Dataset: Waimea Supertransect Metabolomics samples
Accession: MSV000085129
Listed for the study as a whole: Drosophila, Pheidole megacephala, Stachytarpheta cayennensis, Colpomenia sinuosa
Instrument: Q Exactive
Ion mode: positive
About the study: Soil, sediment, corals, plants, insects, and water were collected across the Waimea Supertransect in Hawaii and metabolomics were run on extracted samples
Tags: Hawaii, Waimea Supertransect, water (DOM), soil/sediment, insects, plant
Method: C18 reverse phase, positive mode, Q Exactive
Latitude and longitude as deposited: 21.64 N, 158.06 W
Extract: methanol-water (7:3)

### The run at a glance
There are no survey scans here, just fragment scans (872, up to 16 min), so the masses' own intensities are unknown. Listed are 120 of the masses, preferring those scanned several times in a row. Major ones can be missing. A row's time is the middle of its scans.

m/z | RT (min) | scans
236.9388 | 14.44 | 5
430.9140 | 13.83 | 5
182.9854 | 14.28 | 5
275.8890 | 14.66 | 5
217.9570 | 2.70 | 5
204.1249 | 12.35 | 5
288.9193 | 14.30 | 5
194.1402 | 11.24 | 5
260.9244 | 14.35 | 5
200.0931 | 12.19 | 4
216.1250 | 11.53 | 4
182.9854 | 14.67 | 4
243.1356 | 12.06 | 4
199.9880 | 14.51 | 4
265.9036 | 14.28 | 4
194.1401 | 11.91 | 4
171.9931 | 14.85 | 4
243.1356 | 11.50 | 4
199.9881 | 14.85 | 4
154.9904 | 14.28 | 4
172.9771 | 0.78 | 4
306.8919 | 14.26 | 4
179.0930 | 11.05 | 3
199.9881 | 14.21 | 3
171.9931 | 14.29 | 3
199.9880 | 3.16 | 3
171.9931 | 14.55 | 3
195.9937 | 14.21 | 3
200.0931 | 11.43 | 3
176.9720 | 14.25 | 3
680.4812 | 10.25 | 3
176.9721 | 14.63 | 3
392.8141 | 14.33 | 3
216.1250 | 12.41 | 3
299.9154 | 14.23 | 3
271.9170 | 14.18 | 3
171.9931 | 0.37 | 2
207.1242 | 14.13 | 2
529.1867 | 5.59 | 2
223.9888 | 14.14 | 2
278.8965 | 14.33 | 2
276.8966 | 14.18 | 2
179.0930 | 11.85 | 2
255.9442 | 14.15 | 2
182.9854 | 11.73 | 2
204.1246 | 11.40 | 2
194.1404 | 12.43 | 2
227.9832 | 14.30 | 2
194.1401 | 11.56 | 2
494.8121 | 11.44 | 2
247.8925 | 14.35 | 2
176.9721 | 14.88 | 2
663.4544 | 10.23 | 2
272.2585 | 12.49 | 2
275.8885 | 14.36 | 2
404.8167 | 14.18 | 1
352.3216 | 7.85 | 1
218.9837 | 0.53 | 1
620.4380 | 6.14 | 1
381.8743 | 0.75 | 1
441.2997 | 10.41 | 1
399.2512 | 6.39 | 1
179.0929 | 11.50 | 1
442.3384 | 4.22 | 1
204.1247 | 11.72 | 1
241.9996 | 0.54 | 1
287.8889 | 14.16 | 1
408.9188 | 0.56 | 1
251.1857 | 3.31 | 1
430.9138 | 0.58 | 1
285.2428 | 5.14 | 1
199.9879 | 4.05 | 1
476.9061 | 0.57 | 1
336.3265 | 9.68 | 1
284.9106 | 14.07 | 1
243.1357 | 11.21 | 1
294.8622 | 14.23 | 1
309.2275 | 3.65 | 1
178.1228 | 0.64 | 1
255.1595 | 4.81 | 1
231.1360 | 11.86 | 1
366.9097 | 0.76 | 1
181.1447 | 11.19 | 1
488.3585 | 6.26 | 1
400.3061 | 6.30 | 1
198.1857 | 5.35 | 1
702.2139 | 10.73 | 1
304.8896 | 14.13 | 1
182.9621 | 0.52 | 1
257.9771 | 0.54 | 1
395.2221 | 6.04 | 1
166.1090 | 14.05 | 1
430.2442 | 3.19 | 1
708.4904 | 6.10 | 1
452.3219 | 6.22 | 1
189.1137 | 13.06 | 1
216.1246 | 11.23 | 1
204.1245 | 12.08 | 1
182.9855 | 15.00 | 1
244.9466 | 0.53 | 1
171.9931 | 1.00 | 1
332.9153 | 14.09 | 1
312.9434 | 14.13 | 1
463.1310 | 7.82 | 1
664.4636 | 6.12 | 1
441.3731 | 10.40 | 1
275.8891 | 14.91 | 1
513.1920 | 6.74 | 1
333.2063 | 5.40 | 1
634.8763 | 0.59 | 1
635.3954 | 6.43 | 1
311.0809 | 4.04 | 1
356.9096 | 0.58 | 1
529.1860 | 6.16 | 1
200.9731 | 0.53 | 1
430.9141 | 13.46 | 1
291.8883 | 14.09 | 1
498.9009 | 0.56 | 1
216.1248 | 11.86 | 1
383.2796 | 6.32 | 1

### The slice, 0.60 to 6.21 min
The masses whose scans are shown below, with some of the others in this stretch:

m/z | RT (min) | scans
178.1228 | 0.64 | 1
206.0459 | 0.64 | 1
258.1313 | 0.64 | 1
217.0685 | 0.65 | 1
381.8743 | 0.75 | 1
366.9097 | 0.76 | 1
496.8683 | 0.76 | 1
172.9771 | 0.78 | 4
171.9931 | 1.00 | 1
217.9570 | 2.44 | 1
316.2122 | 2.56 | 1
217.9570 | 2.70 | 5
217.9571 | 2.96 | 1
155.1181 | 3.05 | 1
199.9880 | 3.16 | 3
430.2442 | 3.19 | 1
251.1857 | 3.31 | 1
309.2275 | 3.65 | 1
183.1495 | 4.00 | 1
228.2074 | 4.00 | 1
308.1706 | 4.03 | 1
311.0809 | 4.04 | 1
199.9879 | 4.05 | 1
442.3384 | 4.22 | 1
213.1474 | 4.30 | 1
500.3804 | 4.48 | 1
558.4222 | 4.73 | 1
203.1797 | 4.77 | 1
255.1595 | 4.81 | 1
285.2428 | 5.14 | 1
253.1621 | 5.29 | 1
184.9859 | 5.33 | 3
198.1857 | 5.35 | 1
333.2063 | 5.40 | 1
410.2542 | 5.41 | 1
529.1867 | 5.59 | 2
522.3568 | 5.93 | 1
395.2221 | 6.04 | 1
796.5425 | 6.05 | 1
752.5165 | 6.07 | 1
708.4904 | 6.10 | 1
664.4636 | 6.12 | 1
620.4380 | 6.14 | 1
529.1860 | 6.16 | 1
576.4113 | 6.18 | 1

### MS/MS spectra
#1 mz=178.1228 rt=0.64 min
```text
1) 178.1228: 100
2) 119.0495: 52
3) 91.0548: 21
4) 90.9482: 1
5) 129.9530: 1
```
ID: Ion formula C11H16NO+; adduct and structure open. (p = 1.00).
Assigned peaks:
  178.1228 C11H16NO+ (precursor)
  119.0495 C8H7O+ (loss of C3H9N)
  91.0548 C7H7+ (loss of C4H9NO)

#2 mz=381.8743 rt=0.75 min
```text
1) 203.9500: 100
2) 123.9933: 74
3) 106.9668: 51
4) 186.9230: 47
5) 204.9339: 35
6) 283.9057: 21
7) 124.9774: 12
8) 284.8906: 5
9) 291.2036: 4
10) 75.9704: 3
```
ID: Likely inorganic or metal-containing ion. (p = 0.80)

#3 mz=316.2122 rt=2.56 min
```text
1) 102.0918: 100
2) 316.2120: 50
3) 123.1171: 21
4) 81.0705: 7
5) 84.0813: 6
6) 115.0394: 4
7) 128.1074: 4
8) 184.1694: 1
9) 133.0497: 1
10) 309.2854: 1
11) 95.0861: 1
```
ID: Likely formula C16H29NO5 ([M+H]+, ion C16H30NO5+). (p = 0.91). Class: Fatty Acyls.
Assigned peaks:
  316.2120 C16H30NO5+ (precursor)
  123.1171 C9H15+
  115.0394 C5H7O3+
  102.0918 C5H12NO+
  84.0813 C5H10N+
  81.0705 C6H9+
Candidates for C16H29NO5 [M+H]+, with the chance of each:
  COC(=O)CCC(=O)OCCN1C(C)(C)CC(O)CC1(C)C, p=11%
  CC1(C)CC(OC(=O)CCCC(=O)O)CC(C)(C)N1CCO (in silico), p=3%
  COC(=O)CCC(=O)OC1CC(C)(C)N(CCO)C(C)(C)C1 (in silico), p=3%
  other, p=83%

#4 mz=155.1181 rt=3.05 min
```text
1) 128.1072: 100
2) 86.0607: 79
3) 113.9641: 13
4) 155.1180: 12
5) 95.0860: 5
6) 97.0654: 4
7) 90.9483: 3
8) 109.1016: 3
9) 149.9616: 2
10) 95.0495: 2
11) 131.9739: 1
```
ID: Likely formula C8H14N2O ([M+H]+, ion C8H15N2O+). (p = 0.90).
Assigned peaks:
  155.1180 C8H15N2O+ (precursor)
  128.1072 C7H14NO+ (loss of HCN)
  95.0860 C7H11+ (loss of CH4N2O)
  86.0607 C4H8NO+ (loss of C4H7N)
Candidates for C8H14N2O [M+H]+, with the chance of each:
  4-propan-2-ylmorpholine-3-carbonitrile, CC(C)N1CCOCC1C#N, p=14%
  2-methyl-2-morpholin-4-ylpropanenitrile, CC(C)(C#N)N1CCOCC1, p=3%
  other, p=83%

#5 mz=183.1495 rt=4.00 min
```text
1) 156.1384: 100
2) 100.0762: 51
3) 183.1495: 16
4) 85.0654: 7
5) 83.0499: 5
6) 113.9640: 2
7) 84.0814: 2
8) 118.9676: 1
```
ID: Ion formula C10H19N2O+; adduct and structure open. (p = 1.00).
Assigned peaks:
  183.1495 C10H19N2O+ (precursor)
  156.1384 C9H18NO+ (loss of HCN)
  100.0762 C5H10NO+ (loss of C5H9N)
  85.0654 C5H9O+ (loss of C5H10N2)
  83.0499 C5H7O+

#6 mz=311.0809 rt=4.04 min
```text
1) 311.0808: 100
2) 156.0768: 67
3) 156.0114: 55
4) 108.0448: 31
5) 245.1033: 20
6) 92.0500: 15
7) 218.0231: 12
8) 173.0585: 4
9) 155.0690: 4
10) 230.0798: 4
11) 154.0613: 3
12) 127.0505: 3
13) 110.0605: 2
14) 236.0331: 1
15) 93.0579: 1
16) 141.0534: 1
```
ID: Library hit: Sulfadimethoxine; C12H14N4O4S; [M+H]+; COc1cc(NS(=O)(=O)c2ccc(N)cc2)nc(OC)n1. (Benzenoids / Benzene and substituted derivatives).
Assigned peaks:
  311.0808 C12H15N4O4S+ (precursor)
  245.1033 C12H13N4O2+ (loss of H2O2S)
  218.0231 C6H8N3O4S+ (loss of C6H7N)
  156.0768 C6H10N3O2+
  156.0114 C6H6NO2S+
  154.0613 C6H8N3O2+
  127.0505 C5H7N2O2+
  110.0605 C6H8NO+
  108.0448 C6H6NO+
  92.0500 C6H6N+

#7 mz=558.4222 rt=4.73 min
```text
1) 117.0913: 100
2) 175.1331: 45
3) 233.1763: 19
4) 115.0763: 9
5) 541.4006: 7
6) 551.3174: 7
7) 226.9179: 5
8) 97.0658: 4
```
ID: Tentatively PPG (9), CC(O)COC(C)COC(C)COC(C)COC(C)COC(C)COC(C)COC(C)COC(C)CO (C27H56O10, [M+NH4]+). (p = 0.55). Class: Organooxygen compounds.
Assigned peaks:
  233.1763 C12H25O4+
  175.1331 C9H19O3+
  117.0913 C6H13O2+
  115.0763 C6H11O2+
  97.0658 C6H9O+
Candidates for C27H56O10 [M+NH4]+, with the chance of each:
  PPG (9), CC(O)COC(C)COC(C)COC(C)COC(C)COC(C)COC(C)COC(C)COC(C)CO, p=55%
  other, p=45%

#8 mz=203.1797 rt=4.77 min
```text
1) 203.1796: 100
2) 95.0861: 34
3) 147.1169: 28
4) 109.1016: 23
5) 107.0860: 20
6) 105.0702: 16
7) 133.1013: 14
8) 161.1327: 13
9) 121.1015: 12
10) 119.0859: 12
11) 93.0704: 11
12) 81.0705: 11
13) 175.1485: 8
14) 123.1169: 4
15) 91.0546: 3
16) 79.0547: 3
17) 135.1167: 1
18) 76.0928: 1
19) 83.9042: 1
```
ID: Ion formula C15H23+; adduct and structure open. (p = 1.00).
Assigned peaks:
  203.1796 C15H23+ (precursor)
  175.1485 C13H19+ (loss of C2H4)
  161.1327 C12H17+ (loss of C3H6)
  147.1169 C11H15+ (loss of C4H8)
  135.1167 C10H15+ (loss of C5H8)
  133.1013 C10H13+ (loss of C5H10)
  123.1169 C9H15+ (loss of C6H8)
  121.1015 C9H13+ (loss of C6H10)
  119.0859 C9H11+ (loss of C6H12)
  109.1016 C8H13+ (loss of C7H10)
  107.0860 C8H11+ (loss of C7H12)
  105.0702 C8H9+ (loss of C7H14)
  95.0861 C7H11+
  93.0704 C7H9+
  91.0546 C7H7+
  81.0705 C6H9+
  79.0547 C6H7+

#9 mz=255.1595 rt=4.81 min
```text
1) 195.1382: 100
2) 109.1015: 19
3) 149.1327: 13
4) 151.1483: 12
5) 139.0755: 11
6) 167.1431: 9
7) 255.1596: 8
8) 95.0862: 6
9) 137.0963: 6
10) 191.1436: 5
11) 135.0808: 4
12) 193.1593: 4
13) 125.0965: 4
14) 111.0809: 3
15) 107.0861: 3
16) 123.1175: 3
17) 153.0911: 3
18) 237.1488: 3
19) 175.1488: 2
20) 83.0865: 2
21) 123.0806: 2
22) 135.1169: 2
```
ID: Ion formula C14H23O4+; adduct and structure open. (p = 0.99).
Assigned peaks:
  255.1596 C14H23O4+ (precursor)
  195.1382 C12H19O2+ (loss of C2H4O2)
  191.1436 C13H19O+ (loss of CH2O2 + H2O)
  167.1431 C11H19O+ (loss of C3H4O3)
  151.1483 C11H19+
  149.1327 C11H17+
  139.0755 C8H11O2+
  137.0963 C9H13O+
  109.1015 C8H13+
  95.0862 C7H11+

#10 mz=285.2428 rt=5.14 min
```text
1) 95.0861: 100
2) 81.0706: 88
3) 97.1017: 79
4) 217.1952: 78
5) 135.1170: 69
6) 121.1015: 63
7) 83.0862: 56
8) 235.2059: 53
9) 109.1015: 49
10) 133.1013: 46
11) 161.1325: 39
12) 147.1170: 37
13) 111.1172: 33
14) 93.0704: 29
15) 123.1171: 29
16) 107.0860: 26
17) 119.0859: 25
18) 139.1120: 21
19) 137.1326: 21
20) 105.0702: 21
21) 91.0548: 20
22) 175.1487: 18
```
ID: Ion formula C17H33O3+; adduct and structure open. (p = 1.00).
Assigned peaks:
  235.2059 C16H27O+
  217.1952 C16H25+
  147.1170 C11H15+
  139.1120 C9H15O+
  137.1326 C10H17+
  135.1170 C10H15+
  133.1013 C10H13+
  123.1171 C9H15+
  121.1015 C9H13+
  119.0859 C9H11+
  111.1172 C8H15+
  109.1015 C8H13+
  107.0860 C8H11+
  105.0702 C8H9+
  97.1017 C7H13+
  95.0861 C7H11+
  93.0704 C7H9+
  91.0548 C7H7+
  83.0862 C6H11+
  81.0706 C6H9+

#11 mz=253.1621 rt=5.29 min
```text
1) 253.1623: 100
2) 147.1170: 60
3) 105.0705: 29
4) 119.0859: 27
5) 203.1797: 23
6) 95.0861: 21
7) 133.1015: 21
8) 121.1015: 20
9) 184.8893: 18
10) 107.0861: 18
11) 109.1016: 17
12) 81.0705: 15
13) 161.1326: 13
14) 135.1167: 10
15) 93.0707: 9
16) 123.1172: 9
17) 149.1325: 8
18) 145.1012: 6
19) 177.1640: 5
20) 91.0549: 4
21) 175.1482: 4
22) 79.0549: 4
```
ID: Tentative composition C15H25OS+. (p = 0.58).
Assigned peaks:
  253.1623 C15H25OS+ (precursor)
  203.1797 C15H23+ (loss of H2OS)
  177.1640 C13H21+ (loss of C2H4OS)
  175.1482 C13H19+ (loss of C2H6OS)
  161.1326 C12H17+ (loss of C3H8OS)
  149.1325 C11H17+
  147.1170 C11H15+
  145.1012 C11H13+
  135.1167 C10H15+
  133.1015 C10H13+
  123.1172 C9H15+
  121.1015 C9H13+
  119.0859 C9H11+
  109.1016 C8H13+
  107.0861 C8H11+
  105.0705 C8H9+
  95.0861 C7H11+
  93.0707 C7H9+
  91.0549 C7H7+
  81.0705 C6H9+
  79.0549 C6H7+

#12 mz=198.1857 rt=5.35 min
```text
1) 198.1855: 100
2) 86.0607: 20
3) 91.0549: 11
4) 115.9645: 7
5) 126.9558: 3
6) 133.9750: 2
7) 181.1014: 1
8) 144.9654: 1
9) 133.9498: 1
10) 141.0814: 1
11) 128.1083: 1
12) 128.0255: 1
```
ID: Tentatively N-Octyl-2-pyrrolidone, CCCCCCCCN1CCCC1=O (C12H23NO, [M+H]+). This scan alone may not settle the call. (p = 0.64).
Assigned peaks:
  198.1855 C12H24NO+ (precursor)
  91.0549 C7H7+
  86.0607 C4H8NO+
Candidates for C12H23NO [M+H]+, with the chance of each:
  N-Octyl-2-pyrrolidone, CCCCCCCCN1CCCC1=O, p=64%
  N-octylbut-2-enamide, CC=CC(=O)NCCCCCCCC, p=3%
  other, p=33%

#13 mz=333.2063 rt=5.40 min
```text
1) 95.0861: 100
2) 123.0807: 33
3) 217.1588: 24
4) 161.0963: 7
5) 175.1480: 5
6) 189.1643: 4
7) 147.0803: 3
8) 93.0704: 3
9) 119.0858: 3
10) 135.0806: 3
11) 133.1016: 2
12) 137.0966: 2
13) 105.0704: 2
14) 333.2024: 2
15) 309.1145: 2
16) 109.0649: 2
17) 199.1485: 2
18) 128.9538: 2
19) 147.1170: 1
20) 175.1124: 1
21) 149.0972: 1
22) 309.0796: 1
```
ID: Likely formula C20H28O4 ([M+H]+, ion C20H29O4+). (p = 0.72). Class: Prenol lipids.
Assigned peaks:
  217.1588 C15H21O+
  189.1643 C14H21+
  175.1480 C13H19+
  161.0963 C11H13O+
  123.0807 C8H11O+
  95.0861 C7H11+

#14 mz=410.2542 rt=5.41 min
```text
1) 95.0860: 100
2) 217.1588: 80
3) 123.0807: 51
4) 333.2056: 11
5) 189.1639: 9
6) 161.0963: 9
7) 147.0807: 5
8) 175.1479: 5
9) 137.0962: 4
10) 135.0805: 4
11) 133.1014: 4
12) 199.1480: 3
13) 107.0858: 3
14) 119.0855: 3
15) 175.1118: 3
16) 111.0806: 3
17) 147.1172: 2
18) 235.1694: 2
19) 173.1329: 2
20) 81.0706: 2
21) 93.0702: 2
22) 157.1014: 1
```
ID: [M+NH4]+ of C22H32O6; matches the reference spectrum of CC(=O)OC1(C)C(OC(=O)C2(C)OC2C)CCC2(C)CC(=O)C(=C(C)C)CC21. A positional isomer or stereoisomer could give the same spectrum. Class: Lipids and lipid-like molecules > Prenol lipids.
Assigned peaks:
  333.2056 C20H29O4+ (loss of C2H7NO2)
  235.1694 C15H23O2+
  217.1588 C15H21O+
  199.1480 C15H19+
  189.1639 C14H21+
  175.1479 C13H19+
  175.1118 C12H15O+
  173.1329 C13H17+
  161.0963 C11H13O+
  157.1014 C12H13+
  147.1172 C11H15+
  147.0807 C10H11O+
  137.0962 C9H13O+
  135.0805 C9H11O+
  133.1014 C10H13+
  123.0807 C8H11O+
  119.0855 C9H11+
  111.0806 C7H11O+
  107.0858 C8H11+
  95.0860 C7H11+
  93.0702 C7H9+
  81.0706 C6H9+

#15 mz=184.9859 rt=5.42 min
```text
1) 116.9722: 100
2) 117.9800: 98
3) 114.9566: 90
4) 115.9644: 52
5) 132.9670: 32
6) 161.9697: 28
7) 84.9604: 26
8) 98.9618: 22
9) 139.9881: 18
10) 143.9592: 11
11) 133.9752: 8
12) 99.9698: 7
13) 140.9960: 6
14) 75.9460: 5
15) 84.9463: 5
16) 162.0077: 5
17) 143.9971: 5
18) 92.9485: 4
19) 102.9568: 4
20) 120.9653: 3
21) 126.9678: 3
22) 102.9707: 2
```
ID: Likely inorganic or metal-containing ion. (p = 0.80)

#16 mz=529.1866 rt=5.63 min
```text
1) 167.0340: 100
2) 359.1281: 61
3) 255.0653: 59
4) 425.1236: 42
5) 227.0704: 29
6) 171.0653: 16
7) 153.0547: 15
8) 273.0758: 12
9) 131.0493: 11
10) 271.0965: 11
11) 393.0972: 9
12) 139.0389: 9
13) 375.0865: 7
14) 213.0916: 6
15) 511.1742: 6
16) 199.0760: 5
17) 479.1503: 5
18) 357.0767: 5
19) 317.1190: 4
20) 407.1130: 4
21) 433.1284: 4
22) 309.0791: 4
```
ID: Likely formula C31H28O8 ([M+H]+, ion C31H29O8+). (p = 0.96).
Assigned peaks:
  511.1742 C31H27O7+ (loss of H2O)
  479.1503 C30H23O6+
  425.1236 C23H21O8+
  393.0972 C22H17O7+
  375.0865 C22H15O6+
  359.1281 C23H19O4+
  357.0767 C22H13O5+
  317.1190 C21H17O3+
  273.0758 C15H13O5+
  271.0965 C16H15O4+
  255.0653 C15H11O4+
  227.0704 C14H11O3+
  213.0916 C14H13O2+
  199.0760 C13H11O2+
  171.0653 C8H11O4+
  167.0340 C8H7O4+
  153.0547 C8H9O3+
  139.0389 C7H7O3+
  131.0493 C9H7O+

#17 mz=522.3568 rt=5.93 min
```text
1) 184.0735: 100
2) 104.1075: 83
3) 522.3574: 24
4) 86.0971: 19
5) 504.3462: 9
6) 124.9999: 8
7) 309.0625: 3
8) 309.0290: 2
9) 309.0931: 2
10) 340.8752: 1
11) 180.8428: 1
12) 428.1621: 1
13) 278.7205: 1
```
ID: Fragments are those of a lysophosphatidylcholine. Mass fits LPC 18:1, C26H52NO7P, as [M+H]+.
Assigned peaks:
  522.3574 C26H53NO7P+ (precursor)
  504.3462 C26H51NO6P+ (loss of H2O)
  184.0735 C5H15NO4P+
  124.9999 C2H6O4P+
  104.1075 C5H14NO+
  86.0971 C5H12N+

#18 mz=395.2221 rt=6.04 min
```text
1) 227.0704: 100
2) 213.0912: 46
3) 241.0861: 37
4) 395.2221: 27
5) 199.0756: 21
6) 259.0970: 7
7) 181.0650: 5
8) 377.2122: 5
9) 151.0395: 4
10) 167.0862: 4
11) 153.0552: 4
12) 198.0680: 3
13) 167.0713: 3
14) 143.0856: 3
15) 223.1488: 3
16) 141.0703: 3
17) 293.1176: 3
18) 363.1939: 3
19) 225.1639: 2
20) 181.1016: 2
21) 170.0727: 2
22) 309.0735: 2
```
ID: Ion formula C25H31O4+; adduct and structure open. (p = 0.99).
Assigned peaks:
  395.2221 C25H31O4+ (precursor)
  377.2122 C25H29O3+ (loss of H2O)
  259.0970 C15H15O4+
  241.0861 C15H13O3+
  227.0704 C14H11O3+
  213.0912 C14H13O2+
  199.0756 C13H11O2+
  181.0650 C13H9O+
  151.0395 C8H7O3+

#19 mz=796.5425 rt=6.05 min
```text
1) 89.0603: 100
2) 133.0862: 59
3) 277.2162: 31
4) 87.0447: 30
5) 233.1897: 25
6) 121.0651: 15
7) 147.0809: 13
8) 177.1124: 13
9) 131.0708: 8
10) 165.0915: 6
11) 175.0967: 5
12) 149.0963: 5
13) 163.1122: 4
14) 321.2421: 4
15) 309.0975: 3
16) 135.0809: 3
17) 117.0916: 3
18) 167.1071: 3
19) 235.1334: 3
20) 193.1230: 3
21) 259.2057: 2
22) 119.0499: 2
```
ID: Likely formula C40H74O14 ([M+NH4]+, ion C40H78NO14+). (p = 0.96). Class: Benzene and substituted derivatives.
Assigned peaks:
  277.2162 C18H29O2+
  233.1897 C16H25O+
  177.1124 C8H17O4+
  175.0967 C8H15O4+
  165.0915 C10H13O2+
  163.1122 C11H15O+
  149.0963 C10H13O+
  147.0809 C10H11O+
  133.0862 C6H13O3+
  131.0708 C6H11O3+
  121.0651 C8H9O+
  89.0603 C4H9O2+
  87.0447 C4H7O2+
Candidates for C40H74O14 [M+NH4]+, with the chance of each:
  Triton X-100.13, CC(C)(C)CC(C)(C)c1ccc(OCCOCCOCCOCCOCCOCCOCCOCCOCCOCCOCCOCCOCCO)cc1, p=48%
  CCCCCCCCc1ccc(OCCOCCOCCOCCOCCOCCOCCOCCOCCOCCOCCOCCOCCO)cc1, p=15%
  other, p=37%

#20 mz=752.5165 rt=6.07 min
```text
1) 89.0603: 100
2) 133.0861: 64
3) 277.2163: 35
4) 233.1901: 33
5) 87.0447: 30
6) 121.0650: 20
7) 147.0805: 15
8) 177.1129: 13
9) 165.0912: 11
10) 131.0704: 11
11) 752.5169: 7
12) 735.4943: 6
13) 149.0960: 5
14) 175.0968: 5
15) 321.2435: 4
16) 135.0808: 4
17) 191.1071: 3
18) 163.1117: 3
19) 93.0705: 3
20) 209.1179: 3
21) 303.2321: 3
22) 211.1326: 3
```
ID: Tentatively CC(C)(C)CC(C)(C)c1ccc(OCCOCCOCCOCCOCCOCCOCCOCCOCCOCCOCCOCCO)cc1 (C38H70O13, [M+NH4]+). (p = 0.59). Class: Benzene and substituted derivatives.
Assigned peaks:
  752.5169 C38H74NO13+ (precursor)
  735.4943 C38H71O13+ (loss of NH3)
  321.2435 C20H33O3+
  277.2163 C18H29O2+
  233.1901 C16H25O+
  177.1129 C8H17O4+
  175.0968 C8H15O4+
  165.0912 C10H13O2+
  149.0960 C10H13O+
  147.0805 C10H11O+
  133.0861 C6H13O3+
  131.0704 C6H11O3+
  121.0650 C8H9O+
  89.0603 C4H9O2+
  87.0447 C4H7O2+
Candidates for C38H70O13 [M+NH4]+, with the chance of each:
  CC(C)(C)CC(C)(C)c1ccc(OCCOCCOCCOCCOCCOCCOCCOCCOCCOCCOCCOCCO)cc1, p=59%
  CCCCCCCCc1ccc(OCCOCCOCCOCCOCCOCCOCCOCCOCCOCCOCCOCCO)cc1, p=8%
  other, p=33%

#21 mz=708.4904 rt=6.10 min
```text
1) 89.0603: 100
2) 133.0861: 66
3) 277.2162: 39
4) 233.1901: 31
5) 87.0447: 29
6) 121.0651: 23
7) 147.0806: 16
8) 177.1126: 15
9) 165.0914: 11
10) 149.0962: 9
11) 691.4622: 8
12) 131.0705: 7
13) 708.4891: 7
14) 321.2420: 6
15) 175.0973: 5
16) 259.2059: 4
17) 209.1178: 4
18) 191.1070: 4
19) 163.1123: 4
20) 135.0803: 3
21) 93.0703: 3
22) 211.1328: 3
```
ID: Tentatively Octoxynol-11, CC(C)(C)CC(C)(C)c1ccc(OCCOCCOCCOCCOCCOCCOCCOCCOCCOCCOCCO)cc1 (C36H66O12, [M+NH4]+). (p = 0.58).
Assigned peaks:
  708.4891 C36H70NO12+ (precursor)
  691.4622 C36H67O12+ (loss of NH3)
  321.2420 C20H33O3+
  277.2162 C18H29O2+
  259.2059 C18H27O+
  233.1901 C16H25O+
  177.1126 C8H17O4+
  175.0973 C8H15O4+
  165.0914 C10H13O2+
  149.0962 C10H13O+
  147.0806 C10H11O+
  133.0861 C6H13O3+
  131.0705 C6H11O3+
  121.0651 C8H9O+
  89.0603 C4H9O2+
  87.0447 C4H7O2+
Candidates for C36H66O12 [M+NH4]+, with the chance of each:
  Octoxynol-11, CC(C)(C)CC(C)(C)c1ccc(OCCOCCOCCOCCOCCOCCOCCOCCOCCOCCOCCO)cc1, p=58%
  CCCCCCCCc1ccc(OCCOCCOCCOCCOCCOCCOCCOCCOCCOCCOCCO)cc1, p=8%
  other, p=34%

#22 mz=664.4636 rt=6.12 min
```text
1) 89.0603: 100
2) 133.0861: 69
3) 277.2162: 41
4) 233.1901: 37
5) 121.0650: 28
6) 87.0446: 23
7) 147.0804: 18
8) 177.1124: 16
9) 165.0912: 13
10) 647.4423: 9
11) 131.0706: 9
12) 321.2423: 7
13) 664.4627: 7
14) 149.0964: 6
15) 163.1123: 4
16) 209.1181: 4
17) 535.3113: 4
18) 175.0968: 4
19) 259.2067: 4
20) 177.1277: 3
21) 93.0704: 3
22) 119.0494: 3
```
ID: Level 3: related to the [M+NH4]+ ion of Nonoxynol-9, CCCCCCCCCc1ccc(OCCOCCOCCOCCOCCOCCOCCOCCOCCO)cc1, with +CH2O (+30.0106 Da). Ion C34H66NO11+, neutral C34H62O11. The formula is firmer than the structure.
Assigned peaks:
  664.4627 C34H66NO11+ (precursor)
  647.4423 C34H63O11+ (loss of NH3)
  321.2423 C20H33O3+
  277.2162 C18H29O2+
  209.1181 C12H17O3+
  177.1124 C8H17O4+
  175.0968 C8H15O4+
  165.0912 C10H13O2+
  163.1123 C11H15O+
  149.0964 C10H13O+
  147.0804 C10H11O+
  133.0861 C6H13O3+
  131.0706 C6H11O3+
  121.0650 C8H9O+
  119.0494 C8H7O+
  93.0704 C7H9+
  89.0603 C4H9O2+
  87.0446 C4H7O2+

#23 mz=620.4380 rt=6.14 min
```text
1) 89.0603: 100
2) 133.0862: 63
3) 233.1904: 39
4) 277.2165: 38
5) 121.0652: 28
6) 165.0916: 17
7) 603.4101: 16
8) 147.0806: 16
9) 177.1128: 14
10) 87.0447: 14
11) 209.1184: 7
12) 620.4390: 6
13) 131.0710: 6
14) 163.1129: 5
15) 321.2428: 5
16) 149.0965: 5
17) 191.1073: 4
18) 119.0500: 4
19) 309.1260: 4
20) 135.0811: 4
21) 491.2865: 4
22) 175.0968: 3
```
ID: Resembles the [M+NH4]+ spectrum of Nonoxynol-9 (CCCCCCCCCc1ccc(OCCOCCOCCOCCOCCOCCOCCOCCOCCO)cc1, m/z 634.4525); the precursor differs by -CH2. Formula C32H58O10, [M+NH4]+. Likely change: one CH2 fewer (demethylated form or lower homolog). The link is tentative.
Assigned peaks:
  620.4390 C32H62NO10+ (precursor)
  603.4101 C32H59O10+ (loss of NH3)
  491.2865 C24H43O10+
  321.2428 C20H33O3+
  277.2165 C18H29O2+
  233.1904 C16H25O+
  209.1184 C12H17O3+
  191.1073 C12H15O2+
  177.1128 C8H17O4+
  175.0968 C8H15O4+
  165.0916 C10H13O2+
  163.1129 C11H15O+
  149.0965 C10H13O+
  147.0806 C10H11O+
  135.0811 C9H11O+
  133.0862 C6H13O3+
  131.0710 C6H11O3+
  121.0652 C8H9O+
  119.0500 C8H7O+
  89.0603 C4H9O2+
  87.0447 C4H7O2+

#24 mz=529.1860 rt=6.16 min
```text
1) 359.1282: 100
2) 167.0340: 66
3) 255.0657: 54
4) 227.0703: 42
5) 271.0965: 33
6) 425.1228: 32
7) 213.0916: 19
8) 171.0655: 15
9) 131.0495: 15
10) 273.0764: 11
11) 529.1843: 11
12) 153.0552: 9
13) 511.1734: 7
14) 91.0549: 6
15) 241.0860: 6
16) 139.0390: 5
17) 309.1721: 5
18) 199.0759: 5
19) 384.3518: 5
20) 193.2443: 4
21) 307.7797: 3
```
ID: Likely formula C31H28O8 ([M+H]+, ion C31H29O8+). (p = 0.95).
Assigned peaks:
  529.1843 C31H29O8+ (precursor)
  425.1228 C23H21O8+
  359.1282 C23H19O4+
  273.0764 C15H13O5+
  271.0965 C16H15O4+
  255.0657 C15H11O4+
  241.0860 C15H13O3+
  227.0703 C14H11O3+
  213.0916 C14H13O2+
  199.0759 C13H11O2+
  171.0655 C8H11O4+
  167.0340 C8H7O4+
  153.0552 C8H9O3+
  139.0390 C7H7O3+
  131.0495 C9H7O+
  91.0549 C7H7+

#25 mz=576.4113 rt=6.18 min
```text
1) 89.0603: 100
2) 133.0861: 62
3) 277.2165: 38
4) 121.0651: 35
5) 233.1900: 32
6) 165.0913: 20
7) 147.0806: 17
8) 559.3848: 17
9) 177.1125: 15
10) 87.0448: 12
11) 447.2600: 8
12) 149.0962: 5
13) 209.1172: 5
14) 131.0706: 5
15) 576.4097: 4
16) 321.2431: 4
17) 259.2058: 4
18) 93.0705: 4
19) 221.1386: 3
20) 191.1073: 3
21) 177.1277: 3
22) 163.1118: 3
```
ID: Tentatively Anapoe-X-114, CC(C)(C)CC(C)(C)c1ccc(OCCOCCOCCOCCOCCOCCOCCOCCO)cc1 (C30H54O9, [M+NH4]+). (p = 0.53).
Assigned peaks:
  576.4097 C30H58NO9+ (precursor)
  559.3848 C30H55O9+ (loss of NH3)
  447.2600 C22H39O9+
  277.2165 C18H29O2+
  259.2058 C18H27O+
  233.1900 C16H25O+
  209.1172 C12H17O3+
  177.1125 C8H17O4+
  165.0913 C10H13O2+
  149.0962 C10H13O+
  147.0806 C10H11O+
  133.0861 C6H13O3+
  131.0706 C6H11O3+
  121.0651 C8H9O+
  89.0603 C4H9O2+
  87.0448 C4H7O2+
Candidates for C30H54O9 [M+NH4]+, with the chance of each:
  Anapoe-X-114, CC(C)(C)CC(C)(C)c1ccc(OCCOCCOCCOCCOCCOCCOCCOCCO)cc1, p=53%
  CCCCCCCCc1ccc(OCCOCCOCCOCCOCCOCCOCCOCCO)cc1, p=11%
  other, p=36%

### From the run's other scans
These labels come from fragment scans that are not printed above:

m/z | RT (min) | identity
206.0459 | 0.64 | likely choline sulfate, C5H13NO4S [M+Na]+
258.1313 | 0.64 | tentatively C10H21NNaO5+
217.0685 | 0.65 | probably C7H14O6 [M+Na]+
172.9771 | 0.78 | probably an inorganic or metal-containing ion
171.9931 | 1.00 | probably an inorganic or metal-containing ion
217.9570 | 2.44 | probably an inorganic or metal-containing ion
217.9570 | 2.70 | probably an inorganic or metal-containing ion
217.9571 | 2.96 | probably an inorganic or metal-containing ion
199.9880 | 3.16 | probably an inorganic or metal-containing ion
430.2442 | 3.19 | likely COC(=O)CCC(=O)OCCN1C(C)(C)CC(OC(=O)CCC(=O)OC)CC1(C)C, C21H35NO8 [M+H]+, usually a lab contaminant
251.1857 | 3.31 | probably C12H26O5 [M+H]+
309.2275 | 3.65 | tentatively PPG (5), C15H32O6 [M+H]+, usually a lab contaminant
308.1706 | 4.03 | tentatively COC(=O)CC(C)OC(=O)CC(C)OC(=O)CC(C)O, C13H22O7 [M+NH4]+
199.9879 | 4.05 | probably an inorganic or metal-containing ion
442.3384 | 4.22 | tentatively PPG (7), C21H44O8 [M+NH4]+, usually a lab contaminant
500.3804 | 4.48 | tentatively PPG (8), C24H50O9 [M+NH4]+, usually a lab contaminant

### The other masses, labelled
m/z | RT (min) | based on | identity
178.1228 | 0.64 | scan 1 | C11H16NO+
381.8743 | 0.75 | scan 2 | probably an inorganic or metal-containing ion
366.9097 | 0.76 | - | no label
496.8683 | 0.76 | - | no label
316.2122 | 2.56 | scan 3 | probably C16H29NO5 [M+H]+
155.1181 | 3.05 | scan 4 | probably C8H14N2O [M+H]+
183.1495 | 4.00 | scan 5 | C10H19N2O+
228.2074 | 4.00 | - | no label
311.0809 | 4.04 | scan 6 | putatively Sulfadimethoxine, C12H14N4O4S [M+H]+, often an added standard
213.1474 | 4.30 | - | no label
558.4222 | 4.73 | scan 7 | tentatively PPG (9), C27H56O10 [M+NH4]+, usually a lab contaminant
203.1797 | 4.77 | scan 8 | C15H23+
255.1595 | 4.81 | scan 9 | C14H23O4+
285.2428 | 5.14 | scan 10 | C17H33O3+
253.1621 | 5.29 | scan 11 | tentatively C15H25OS+
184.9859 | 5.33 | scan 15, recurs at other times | probably an inorganic or metal-containing ion (perhaps background, or a peak's tail)
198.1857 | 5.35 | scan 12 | tentatively N-Octyl-2-pyrrolidone, C12H23NO [M+H]+, usually a lab contaminant
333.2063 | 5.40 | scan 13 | probably C20H28O4 [M+H]+
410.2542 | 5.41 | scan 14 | putatively CC(=O)OC1(C)C(OC(=O)C2(C)OC2C)CCC2(C)CC(=O)C(=C(C)C)CC21, C22H32O6 [M+NH4]+
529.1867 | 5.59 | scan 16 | probably C31H28O8 [M+H]+
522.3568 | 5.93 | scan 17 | LPC 18:1, C26H52NO7P [M+H]+
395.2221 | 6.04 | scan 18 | C25H31O4+
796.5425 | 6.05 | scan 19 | probably C40H74O14 [M+NH4]+, in a PEG-type series, so probably a contaminant
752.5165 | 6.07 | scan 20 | tentatively CC(C)(C)CC(C)(C)c1ccc(OCCOCCOCCOCCOCCOCCOCCOCCOCCOCCOCCOCCO)cc1, C38H70O13 [M+NH4]+, usually a lab contaminant
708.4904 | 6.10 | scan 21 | tentatively Octoxynol-11, C36H66O12 [M+NH4]+, usually a lab contaminant
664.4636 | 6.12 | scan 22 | probably C34H62O11 [M+NH4]+, in a PEG-type series, so probably a contaminant
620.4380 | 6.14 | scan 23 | probably C32H58O10 [M+NH4]+, in a PEG-type series, so probably a contaminant
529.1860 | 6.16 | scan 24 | probably C31H28O8 [M+H]+
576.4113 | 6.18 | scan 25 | tentatively Anapoe-X-114, C30H54O9 [M+NH4]+, usually a lab contaminant